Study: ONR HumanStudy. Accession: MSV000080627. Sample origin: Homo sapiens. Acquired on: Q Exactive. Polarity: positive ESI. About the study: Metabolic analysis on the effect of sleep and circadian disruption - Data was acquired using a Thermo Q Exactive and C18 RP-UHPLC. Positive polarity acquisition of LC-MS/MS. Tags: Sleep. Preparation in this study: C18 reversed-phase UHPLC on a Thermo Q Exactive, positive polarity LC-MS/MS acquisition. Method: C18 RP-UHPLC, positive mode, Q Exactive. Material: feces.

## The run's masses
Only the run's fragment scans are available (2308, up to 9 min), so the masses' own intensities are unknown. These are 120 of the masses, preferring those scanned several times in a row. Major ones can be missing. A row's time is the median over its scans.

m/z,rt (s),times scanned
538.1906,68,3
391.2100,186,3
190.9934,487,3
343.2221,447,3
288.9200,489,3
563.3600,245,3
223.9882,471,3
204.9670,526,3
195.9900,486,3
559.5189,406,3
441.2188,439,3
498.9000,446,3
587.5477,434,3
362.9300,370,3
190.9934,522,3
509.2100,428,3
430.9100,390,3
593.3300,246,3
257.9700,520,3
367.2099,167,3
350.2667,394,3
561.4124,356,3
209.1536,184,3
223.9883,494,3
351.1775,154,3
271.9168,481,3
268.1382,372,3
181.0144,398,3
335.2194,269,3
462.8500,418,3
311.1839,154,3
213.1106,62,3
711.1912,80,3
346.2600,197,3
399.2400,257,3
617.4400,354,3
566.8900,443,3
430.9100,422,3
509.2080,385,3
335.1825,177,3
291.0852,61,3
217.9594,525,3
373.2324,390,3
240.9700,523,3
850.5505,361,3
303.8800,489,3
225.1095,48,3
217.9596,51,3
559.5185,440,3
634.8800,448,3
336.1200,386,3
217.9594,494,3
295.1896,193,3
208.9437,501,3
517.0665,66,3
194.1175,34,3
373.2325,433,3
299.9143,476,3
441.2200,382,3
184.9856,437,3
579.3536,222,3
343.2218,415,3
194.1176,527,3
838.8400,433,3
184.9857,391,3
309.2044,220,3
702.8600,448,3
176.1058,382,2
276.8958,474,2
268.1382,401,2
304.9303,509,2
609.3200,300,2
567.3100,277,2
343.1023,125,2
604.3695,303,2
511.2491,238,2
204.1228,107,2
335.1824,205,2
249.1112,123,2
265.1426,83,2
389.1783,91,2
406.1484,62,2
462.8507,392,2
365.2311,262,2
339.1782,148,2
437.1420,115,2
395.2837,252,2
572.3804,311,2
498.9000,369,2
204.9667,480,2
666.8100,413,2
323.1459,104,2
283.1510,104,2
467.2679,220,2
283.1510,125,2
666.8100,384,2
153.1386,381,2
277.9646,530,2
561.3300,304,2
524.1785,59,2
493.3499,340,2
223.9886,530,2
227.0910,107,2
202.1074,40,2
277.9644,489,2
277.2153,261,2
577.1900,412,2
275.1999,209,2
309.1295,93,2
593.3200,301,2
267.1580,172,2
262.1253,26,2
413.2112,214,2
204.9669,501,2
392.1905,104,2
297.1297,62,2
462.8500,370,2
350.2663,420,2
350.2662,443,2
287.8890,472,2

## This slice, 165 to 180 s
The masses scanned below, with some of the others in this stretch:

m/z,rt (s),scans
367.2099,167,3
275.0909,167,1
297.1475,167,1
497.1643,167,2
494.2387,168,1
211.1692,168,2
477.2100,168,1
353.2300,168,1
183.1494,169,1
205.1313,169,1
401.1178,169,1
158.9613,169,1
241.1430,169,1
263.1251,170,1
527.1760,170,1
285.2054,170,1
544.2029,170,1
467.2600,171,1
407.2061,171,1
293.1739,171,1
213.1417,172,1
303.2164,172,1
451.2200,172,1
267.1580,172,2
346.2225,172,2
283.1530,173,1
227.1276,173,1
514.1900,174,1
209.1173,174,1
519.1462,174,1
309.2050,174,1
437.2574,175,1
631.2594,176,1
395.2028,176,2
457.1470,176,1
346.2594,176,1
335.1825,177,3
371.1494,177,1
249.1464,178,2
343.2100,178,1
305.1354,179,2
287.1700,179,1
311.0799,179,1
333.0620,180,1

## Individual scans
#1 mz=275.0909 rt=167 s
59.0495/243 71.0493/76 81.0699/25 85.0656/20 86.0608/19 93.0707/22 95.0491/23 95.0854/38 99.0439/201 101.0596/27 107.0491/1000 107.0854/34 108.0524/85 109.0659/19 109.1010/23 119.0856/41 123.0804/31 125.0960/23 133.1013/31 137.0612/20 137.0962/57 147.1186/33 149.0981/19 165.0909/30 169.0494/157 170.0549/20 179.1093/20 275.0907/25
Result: Ranked ion formulas (unconfirmed): C15H15O5+, score 0.80. The first would be C15H14O5 as [M+H]+. If C15H15O5+: fragments: 169.0494 C8H9O4+, 119.0856 C9H11+, 107.0491 C7H7O+, 99.0439 C5H7O2+, 71.0493 C4H7O+, 59.0495 C3H7O+. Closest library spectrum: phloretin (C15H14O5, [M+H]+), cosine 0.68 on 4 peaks; too weak to name it.

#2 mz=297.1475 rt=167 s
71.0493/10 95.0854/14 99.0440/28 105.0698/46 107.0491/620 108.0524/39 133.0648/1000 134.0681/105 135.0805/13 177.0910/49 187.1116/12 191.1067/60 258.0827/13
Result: Ion formula C19H21O3+; adduct and structure open.
Fragment ions: m/z 105.0698 C8H9+; m/z 107.0491 C7H7O+; m/z 133.0648 C9H9O+; m/z 177.0910 C11H13O2+; m/z 191.1067 C12H15O2+

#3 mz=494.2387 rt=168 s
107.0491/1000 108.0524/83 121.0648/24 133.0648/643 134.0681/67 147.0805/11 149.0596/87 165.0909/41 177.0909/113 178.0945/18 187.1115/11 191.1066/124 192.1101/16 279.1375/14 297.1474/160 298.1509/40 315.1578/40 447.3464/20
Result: Putatively 1,7-bis(4-hydroxyphenyl)-5-[(2R,3R,4S,5S,6R)-3,4,5-trihydroxy-6-(hydroxymethyl)oxan-2-yl]oxyheptan-3-one (C25H32O9, [M+NH4]+): O=C(CCc1ccc(O)cc1)CC(CCc1ccc(O)cc1)OC1OC(CO)C(O)C(O)C1O Stereochemistry is not determined. (Diarylheptanoids).
Fragment ions: m/z 107.0491 C7H7O+; m/z 121.0648 C8H9O+; m/z 133.0648 C9H9O+; m/z 149.0596 C9H9O2+; m/z 165.0909 C10H13O2+; m/z 177.0909 C11H13O2+; m/z 191.1066 C12H15O2+; m/z 297.1474 C19H21O3+; m/z 315.1578 C19H23O4+

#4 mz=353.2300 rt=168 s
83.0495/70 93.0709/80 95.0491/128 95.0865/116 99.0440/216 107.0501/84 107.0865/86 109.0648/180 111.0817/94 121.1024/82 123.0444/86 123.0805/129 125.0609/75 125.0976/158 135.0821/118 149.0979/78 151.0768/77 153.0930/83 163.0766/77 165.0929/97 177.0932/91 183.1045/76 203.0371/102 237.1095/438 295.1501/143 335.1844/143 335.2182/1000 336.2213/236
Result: Losses from the precursor: H2O to 335.2182. By mass alone: 123.0444 C7H7O2+, 107.0865 C8H11+, 107.0501 C7H7O+, 95.0865 C7H11+, 93.0709 C7H9+, 83.0495 C5H7O+. Ranked ion formulas (unconfirmed): C18H34NaO5+, score 0.13.

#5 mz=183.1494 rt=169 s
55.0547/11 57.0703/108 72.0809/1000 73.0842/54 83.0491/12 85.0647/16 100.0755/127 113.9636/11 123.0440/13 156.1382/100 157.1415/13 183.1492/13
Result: C10H19N2O+; most likely C10H18N2O as [M+H]+. No structure assigned.
Fragment ions: m/z 57.0703 C4H9+; m/z 72.0809 C4H10N+; m/z 100.0755 C5H10NO+; m/z 156.1382 C9H18NO+; m/z 183.1492 C10H19N2O+ (precursor)

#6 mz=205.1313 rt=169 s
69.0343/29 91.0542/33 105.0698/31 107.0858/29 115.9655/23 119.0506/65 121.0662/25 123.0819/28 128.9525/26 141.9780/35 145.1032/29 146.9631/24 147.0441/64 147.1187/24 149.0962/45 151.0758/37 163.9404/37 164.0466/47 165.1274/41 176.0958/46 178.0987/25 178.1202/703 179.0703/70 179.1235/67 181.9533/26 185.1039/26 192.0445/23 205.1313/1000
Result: Appears at about the same time as scan 5, and together they fit one molecule, C10H18N2O, as [M+H]+ there and [M+Na]+ here. So this ion is probably C10H18N2NaO+.
Fragment ions: m/z 69.0343 C4H5O+; m/z 91.0542 C7H7+; m/z 105.0698 C8H9+; m/z 107.0858 C8H11+; m/z 149.0962 C10H13O+; m/z 178.1202 C9H17NNaO+; m/z 205.1313 C10H18N2NaO+ (precursor)

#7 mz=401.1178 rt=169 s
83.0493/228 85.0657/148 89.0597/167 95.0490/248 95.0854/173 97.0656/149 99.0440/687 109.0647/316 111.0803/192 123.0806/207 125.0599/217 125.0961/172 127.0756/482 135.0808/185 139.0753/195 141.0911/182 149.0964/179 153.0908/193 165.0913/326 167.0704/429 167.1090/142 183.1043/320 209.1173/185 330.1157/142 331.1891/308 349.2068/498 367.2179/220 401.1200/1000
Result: By mass alone: 149.0964 C10H13O+, 135.0808 C9H11O+, 97.0656 C6H9O+, 95.0854 C7H11+, 89.0597 C4H9O2+, 85.0657 C5H9O+.

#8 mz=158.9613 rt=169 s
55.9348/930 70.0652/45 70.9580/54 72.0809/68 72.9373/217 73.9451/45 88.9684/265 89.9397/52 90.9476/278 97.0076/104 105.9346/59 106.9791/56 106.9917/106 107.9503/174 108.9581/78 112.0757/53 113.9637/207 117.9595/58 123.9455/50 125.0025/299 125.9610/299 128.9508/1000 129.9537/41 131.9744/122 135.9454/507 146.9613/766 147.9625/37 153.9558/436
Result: Likely salt cluster ion.

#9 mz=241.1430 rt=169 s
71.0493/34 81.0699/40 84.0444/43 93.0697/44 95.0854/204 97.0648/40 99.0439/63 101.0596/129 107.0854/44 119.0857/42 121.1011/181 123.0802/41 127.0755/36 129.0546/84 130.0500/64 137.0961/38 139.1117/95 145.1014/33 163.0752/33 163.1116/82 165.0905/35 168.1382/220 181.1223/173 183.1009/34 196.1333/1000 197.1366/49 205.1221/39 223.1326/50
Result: Best ion formula, uncertain: C13H21O4+. Much of the strong signal is not assigned to this ion.

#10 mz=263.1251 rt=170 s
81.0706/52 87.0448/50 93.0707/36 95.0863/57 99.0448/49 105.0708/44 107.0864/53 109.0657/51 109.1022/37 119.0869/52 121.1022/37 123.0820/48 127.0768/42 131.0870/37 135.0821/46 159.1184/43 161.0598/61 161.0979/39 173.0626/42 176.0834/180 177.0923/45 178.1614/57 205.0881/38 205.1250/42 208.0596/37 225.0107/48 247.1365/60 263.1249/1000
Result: Best ion formula, uncertain: C13H20NaO4+.

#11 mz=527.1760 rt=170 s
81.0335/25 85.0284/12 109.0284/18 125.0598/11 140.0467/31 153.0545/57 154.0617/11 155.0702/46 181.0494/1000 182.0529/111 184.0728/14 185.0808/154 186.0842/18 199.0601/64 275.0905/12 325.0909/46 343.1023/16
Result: [M+H]+ of C24H30O13; a weak lead is COc1cc(C(=O)OCC2OC(Oc3cc(OC)c(OC)c(OC)c3)C(O)C(O)C2O)cc(OC)c1O or something close to it. Class: Tannins.
Candidates for C24H30O13 [M+H]+, with the chance of each: COc1cc(C(=O)OCC2OC(Oc3cc(OC)c(OC)c(OC)c3)C(O)C(O)C2O)cc(OC)c1O, p=12%; COc1cc(OC)c(OC2OC(COC(=O)c3cc(OC)c(O)c(OC)c3)C(O)C(O)C2O)c(OC)c1 (in silico), p=4%; not listed, p=84%
Fragment ions: m/z 153.0545 C8H9O3+; m/z 155.0702 C8H11O3+; m/z 181.0494 C9H9O4+; m/z 185.0808 C9H13O4+; m/z 199.0601 C9H11O5+; m/z 325.0909 C15H17O8+

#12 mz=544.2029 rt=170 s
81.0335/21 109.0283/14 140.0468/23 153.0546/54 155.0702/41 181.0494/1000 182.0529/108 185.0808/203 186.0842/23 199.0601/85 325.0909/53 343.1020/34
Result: Comes out with scan 11, and together they fit one molecule, C24H30O13, as [M+H]+ there and [M+NH4]+ here. [M+NH4]+ of C24H30O13; a weak lead is COc1cc(C(=O)OCC2OC(Oc3cc(OC)c(OC)c(OC)c3)C(O)C(O)C2O)cc(OC)c1O or something close to it. Class: Tannins.
Candidates for C24H30O13 [M+NH4]+, with the chance of each: COc1cc(C(=O)OCC2OC(Oc3cc(OC)c(OC)c(OC)c3)C(O)C(O)C2O)cc(OC)c1O, p=38%; not listed, p=62%
Fragment ions: m/z 153.0546 C8H9O3+; m/z 155.0702 C8H11O3+; m/z 181.0494 C9H9O4+; m/z 185.0808 C9H13O4+; m/z 199.0601 C9H11O5+; m/z 325.0909 C15H17O8+

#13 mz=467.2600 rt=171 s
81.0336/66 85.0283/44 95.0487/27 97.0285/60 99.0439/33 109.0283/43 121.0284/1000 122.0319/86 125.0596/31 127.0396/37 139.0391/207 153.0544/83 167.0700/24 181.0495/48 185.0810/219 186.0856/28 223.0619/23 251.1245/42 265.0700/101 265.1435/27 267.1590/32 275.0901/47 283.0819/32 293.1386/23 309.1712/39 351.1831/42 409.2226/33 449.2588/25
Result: No confident match or formula.

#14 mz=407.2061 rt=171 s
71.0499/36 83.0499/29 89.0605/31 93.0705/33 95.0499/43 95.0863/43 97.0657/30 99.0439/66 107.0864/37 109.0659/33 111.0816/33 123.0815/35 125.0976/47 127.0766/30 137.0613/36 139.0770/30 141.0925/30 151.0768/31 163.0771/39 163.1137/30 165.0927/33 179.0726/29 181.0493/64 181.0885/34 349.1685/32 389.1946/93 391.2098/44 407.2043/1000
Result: C20H32NaO7+; most likely C20H32O7 as [M+Na]+. No structure assigned.
Fragment ions: m/z 71.0499 C4H7O+; m/z 83.0499 C5H7O+; m/z 89.0605 C4H9O2+; m/z 93.0705 C7H9+; m/z 95.0499 C6H7O+; m/z 95.0863 C7H11+; m/z 97.0657 C6H9O+; m/z 99.0439 C5H7O2+; m/z 107.0864 C8H11+; m/z 181.0493 C9H9O4+; m/z 389.1946 C20H30NaO6+; m/z 407.2043 C20H32NaO7+ (precursor)

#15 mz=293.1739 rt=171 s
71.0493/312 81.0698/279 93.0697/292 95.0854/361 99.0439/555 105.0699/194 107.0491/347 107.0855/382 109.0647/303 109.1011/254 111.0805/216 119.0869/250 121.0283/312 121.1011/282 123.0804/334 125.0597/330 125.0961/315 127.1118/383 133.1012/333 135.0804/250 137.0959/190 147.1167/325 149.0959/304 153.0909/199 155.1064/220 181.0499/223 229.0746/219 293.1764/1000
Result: Ion formula C17H25O4+; adduct and structure open. A better scan would help confirm this.
Fragment ions: m/z 71.0493 C4H7O+; m/z 81.0698 C6H9+; m/z 93.0697 C7H9+; m/z 95.0854 C7H11+; m/z 99.0439 C5H7O2+; m/z 105.0699 C8H9+; m/z 107.0491 C7H7O+; m/z 107.0855 C8H11+; m/z 109.0647 C7H9O+; m/z 109.1011 C8H13+; m/z 111.0805 C7H11O+; m/z 121.0283 C7H5O2+; m/z 121.1011 C9H13+; m/z 125.0597 C7H9O2+; m/z 127.1118 C8H15O+; m/z 133.1012 C10H13+; m/z 135.0804 C9H11O+; m/z 137.0959 C9H13O+; m/z 147.1167 C11H15+; m/z 149.0959 C10H13O+; m/z 153.0909 C9H13O2+; m/z 155.1064 C9H15O2+; m/z 181.0499 C9H9O4+; m/z 293.1764 C17H25O4+ (precursor)

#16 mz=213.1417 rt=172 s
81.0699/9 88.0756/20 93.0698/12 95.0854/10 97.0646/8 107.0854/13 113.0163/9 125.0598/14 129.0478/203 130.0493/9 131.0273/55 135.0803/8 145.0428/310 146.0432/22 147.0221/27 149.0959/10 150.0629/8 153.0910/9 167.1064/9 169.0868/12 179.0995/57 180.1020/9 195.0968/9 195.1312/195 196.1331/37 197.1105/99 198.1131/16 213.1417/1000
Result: Losses from the precursor: H2O to 195.1312.

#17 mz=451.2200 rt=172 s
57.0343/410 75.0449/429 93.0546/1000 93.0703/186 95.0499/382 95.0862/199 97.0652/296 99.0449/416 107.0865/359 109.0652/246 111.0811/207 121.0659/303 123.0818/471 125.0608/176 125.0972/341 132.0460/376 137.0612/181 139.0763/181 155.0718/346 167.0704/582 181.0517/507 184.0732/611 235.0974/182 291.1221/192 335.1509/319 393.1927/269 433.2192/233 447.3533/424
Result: By mass alone: 139.0763 C8H11O2+, 125.0608 C7H9O2+, 111.0811 C7H11O+, 109.0652 C7H9O+, 107.0865 C8H11+, 99.0449 C5H7O2+, 97.0652 C6H9O+, 95.0862 C7H11+, 95.0499 C6H7O+, 93.0703 C7H9+, 93.0546 C3H9O3+, 75.0449 C3H7O2+, 57.0343 C3H5O+.

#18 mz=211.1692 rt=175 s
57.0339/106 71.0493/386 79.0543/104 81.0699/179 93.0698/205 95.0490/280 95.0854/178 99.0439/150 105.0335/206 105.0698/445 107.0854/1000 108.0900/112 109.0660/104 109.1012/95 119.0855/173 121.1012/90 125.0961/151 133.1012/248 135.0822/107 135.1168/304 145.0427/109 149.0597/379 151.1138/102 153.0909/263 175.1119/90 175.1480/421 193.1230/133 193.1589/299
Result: C13H23O2+; most likely C13H22O2 as [M+H]+. No structure assigned.
Candidates for C13H22O2 [M+H]+, with the chance of each: CC(=O)CCC=C(C)CCC(=O)C(C)C (in silico), p=9%; C=C1CCC(O)C(C)(C)C1CCC(C)=O, p=7%; 4-(4-hydroxy-2,6,6-trimethylcyclohexen-1-yl)butan-2-one, CC(=O)CCC1=C(C)CC(O)CC1(C)C, p=4%; not listed, p=80%
Fragment ions: m/z 57.0339 C3H5O+; m/z 71.0493 C4H7O+; m/z 79.0543 C6H7+; m/z 81.0699 C6H9+; m/z 93.0698 C7H9+; m/z 95.0490 C6H7O+; m/z 95.0854 C7H11+; m/z 99.0439 C5H7O2+; m/z 105.0698 C8H9+; m/z 107.0854 C8H11+; m/z 109.1012 C8H13+; m/z 121.1012 C9H13+; m/z 133.1012 C10H13+; m/z 135.1168 C10H15+; m/z 153.0909 C9H13O2+; m/z 175.1480 C13H19+; m/z 193.1589 C13H21O+

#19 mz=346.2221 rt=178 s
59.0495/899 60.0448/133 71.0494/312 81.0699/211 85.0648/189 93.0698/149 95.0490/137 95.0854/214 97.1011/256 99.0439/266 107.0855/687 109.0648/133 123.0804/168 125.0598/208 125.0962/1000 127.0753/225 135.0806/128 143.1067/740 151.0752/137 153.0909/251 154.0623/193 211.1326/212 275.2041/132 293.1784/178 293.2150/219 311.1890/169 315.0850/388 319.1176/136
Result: C17H32NO6+; most likely C17H28O6 as [M+NH4]+. No structure assigned.
Fragment ions: m/z 59.0495 C3H7O+; m/z 71.0494 C4H7O+; m/z 81.0699 C6H9+; m/z 85.0648 C5H9O+; m/z 93.0698 C7H9+; m/z 95.0490 C6H7O+; m/z 95.0854 C7H11+; m/z 97.1011 C7H13+; m/z 99.0439 C5H7O2+; m/z 107.0855 C8H11+; m/z 109.0648 C7H9O+; m/z 125.0598 C7H9O2+; m/z 127.0753 C7H11O2+; m/z 135.0806 C9H11O+; m/z 143.1067 C8H15O2+; m/z 151.0752 C9H11O2+; m/z 153.0909 C9H13O2+; m/z 154.0623 C8H10O3+•; m/z 211.1326 C12H19O3+

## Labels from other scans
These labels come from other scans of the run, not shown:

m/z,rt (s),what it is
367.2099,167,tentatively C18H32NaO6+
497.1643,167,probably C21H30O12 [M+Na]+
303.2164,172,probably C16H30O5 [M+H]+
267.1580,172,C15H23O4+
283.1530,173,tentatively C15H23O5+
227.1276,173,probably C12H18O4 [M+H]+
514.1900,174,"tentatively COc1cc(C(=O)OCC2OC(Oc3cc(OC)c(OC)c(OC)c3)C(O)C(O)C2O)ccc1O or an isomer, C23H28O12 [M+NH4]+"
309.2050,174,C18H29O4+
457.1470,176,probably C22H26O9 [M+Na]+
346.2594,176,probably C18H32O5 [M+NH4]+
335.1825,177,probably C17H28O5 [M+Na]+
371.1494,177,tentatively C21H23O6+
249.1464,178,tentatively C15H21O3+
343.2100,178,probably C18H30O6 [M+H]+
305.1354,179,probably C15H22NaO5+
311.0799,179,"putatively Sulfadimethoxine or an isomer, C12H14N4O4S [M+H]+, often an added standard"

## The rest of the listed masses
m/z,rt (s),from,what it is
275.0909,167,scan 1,not assigned
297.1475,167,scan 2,C19H21O3+
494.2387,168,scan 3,"putatively 1,7-bis(4-hydroxyphenyl)-5-[(2R,3R,4S,5S,6R)-3,4,5-trihydroxy-6-(hydroxymethyl)oxan-2-yl]oxyheptan-3-one or an isomer, C25H32O9 [M+NH4]+"
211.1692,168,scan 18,probably C13H22O2 [M+H]+
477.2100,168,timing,probably [M+H]+ of the molecule that gives 494.2387 (C25H32O9)
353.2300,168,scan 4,not assigned
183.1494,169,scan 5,probably C10H18N2O [M+H]+
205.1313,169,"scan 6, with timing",probably [M+Na]+ of the molecule that gives 183.1494 (C10H18N2O)
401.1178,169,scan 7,not assigned
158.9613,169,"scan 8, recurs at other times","probably a salt cluster ion (perhaps background, or a peak's tail)"
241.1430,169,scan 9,tentatively C13H21O4+ (the spectrum may be mixed)
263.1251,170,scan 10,tentatively C13H20NaO4+
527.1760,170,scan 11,"tentatively COc1cc(C(=O)OCC2OC(Oc3cc(OC)c(OC)c(OC)c3)C(O)C(O)C2O)cc(OC)c1O or an isomer, C24H30O13 [M+H]+"
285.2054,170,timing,probably [M+H-H2O]+ of the molecule that gives 303.2164 (C16H30O5)
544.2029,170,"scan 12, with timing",probably [M+NH4]+ of the molecule that gives 527.1760 (C24H30O13)
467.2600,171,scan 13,not assigned
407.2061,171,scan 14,probably C20H32O7 [M+Na]+
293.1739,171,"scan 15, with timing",probably [M+H-2H2O]+ of the molecule that gives 346.2225 (C17H28O6)
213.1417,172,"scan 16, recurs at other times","not assigned (perhaps background, or a peak's tail)"
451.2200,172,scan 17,not assigned
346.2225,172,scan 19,probably C17H28O6 [M+NH4]+
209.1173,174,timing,probably [M+H-H2O]+ of the molecule that gives 227.1276 (C12H18O4)
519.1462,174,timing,probably [M+Na]+ of the molecule that gives 514.1900 (C23H28O12)
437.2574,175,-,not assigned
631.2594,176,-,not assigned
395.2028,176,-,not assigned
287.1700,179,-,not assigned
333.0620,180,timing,"probably [M+Na]+ of the molecule that gives 311.0799 (putatively Sulfadimethoxine or an isomer), often an added standard"

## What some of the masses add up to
- At 168 s, 2 masses probably come from one molecule, putatively 1,7-bis(4-hydroxyphenyl)-5-[(2R,3R,4S,5S,6R)-3,4,5-trihydroxy-6-(hydroxymethyl)oxan-2-yl]oxyheptan-3-one or an isomer (C25H32O9): 494.2387 [M+NH4]+ and 477.2100 [M+H]+.
- At 169 s, 2 masses probably come from one molecule, C10H18N2O: 183.1494 [M+H]+ and 205.1313 [M+Na]+.
- At 170 s, 2 masses probably come from one molecule, tentatively COc1cc(C(=O)OCC2OC(Oc3cc(OC)c(OC)c(OC)c3)C(O)C(O)C2O)cc(OC)c1O or an isomer (C24H30O13): 527.1760 [M+H]+ and 544.2029 [M+NH4]+.
- At 172 s, 2 masses probably come from one molecule, C16H30O5: 303.2164 [M+H]+ and 285.2054 [M+H-H2O]+.
- At 172 s, 2 masses probably come from one molecule, C17H28O6: 346.2225 [M+NH4]+ and 293.1739 [M+H-2H2O]+.
- At 173 s, 2 masses probably come from one molecule, C12H18O4: 227.1276 [M+H]+ and 209.1173 [M+H-H2O]+.
- At 174 s, 2 masses probably come from one molecule, tentatively COc1cc(C(=O)OCC2OC(Oc3cc(OC)c(OC)c(OC)c3)C(O)C(O)C2O)ccc1O or an isomer (C23H28O12): 514.1900 [M+NH4]+ and 519.1462 [M+Na]+.
- At 179 s, 2 masses probably come from one molecule, putatively Sulfadimethoxine or an isomer (C12H14N4O4S), often an added standard: 311.0799 [M+H]+ and 333.0620 [M+Na]+.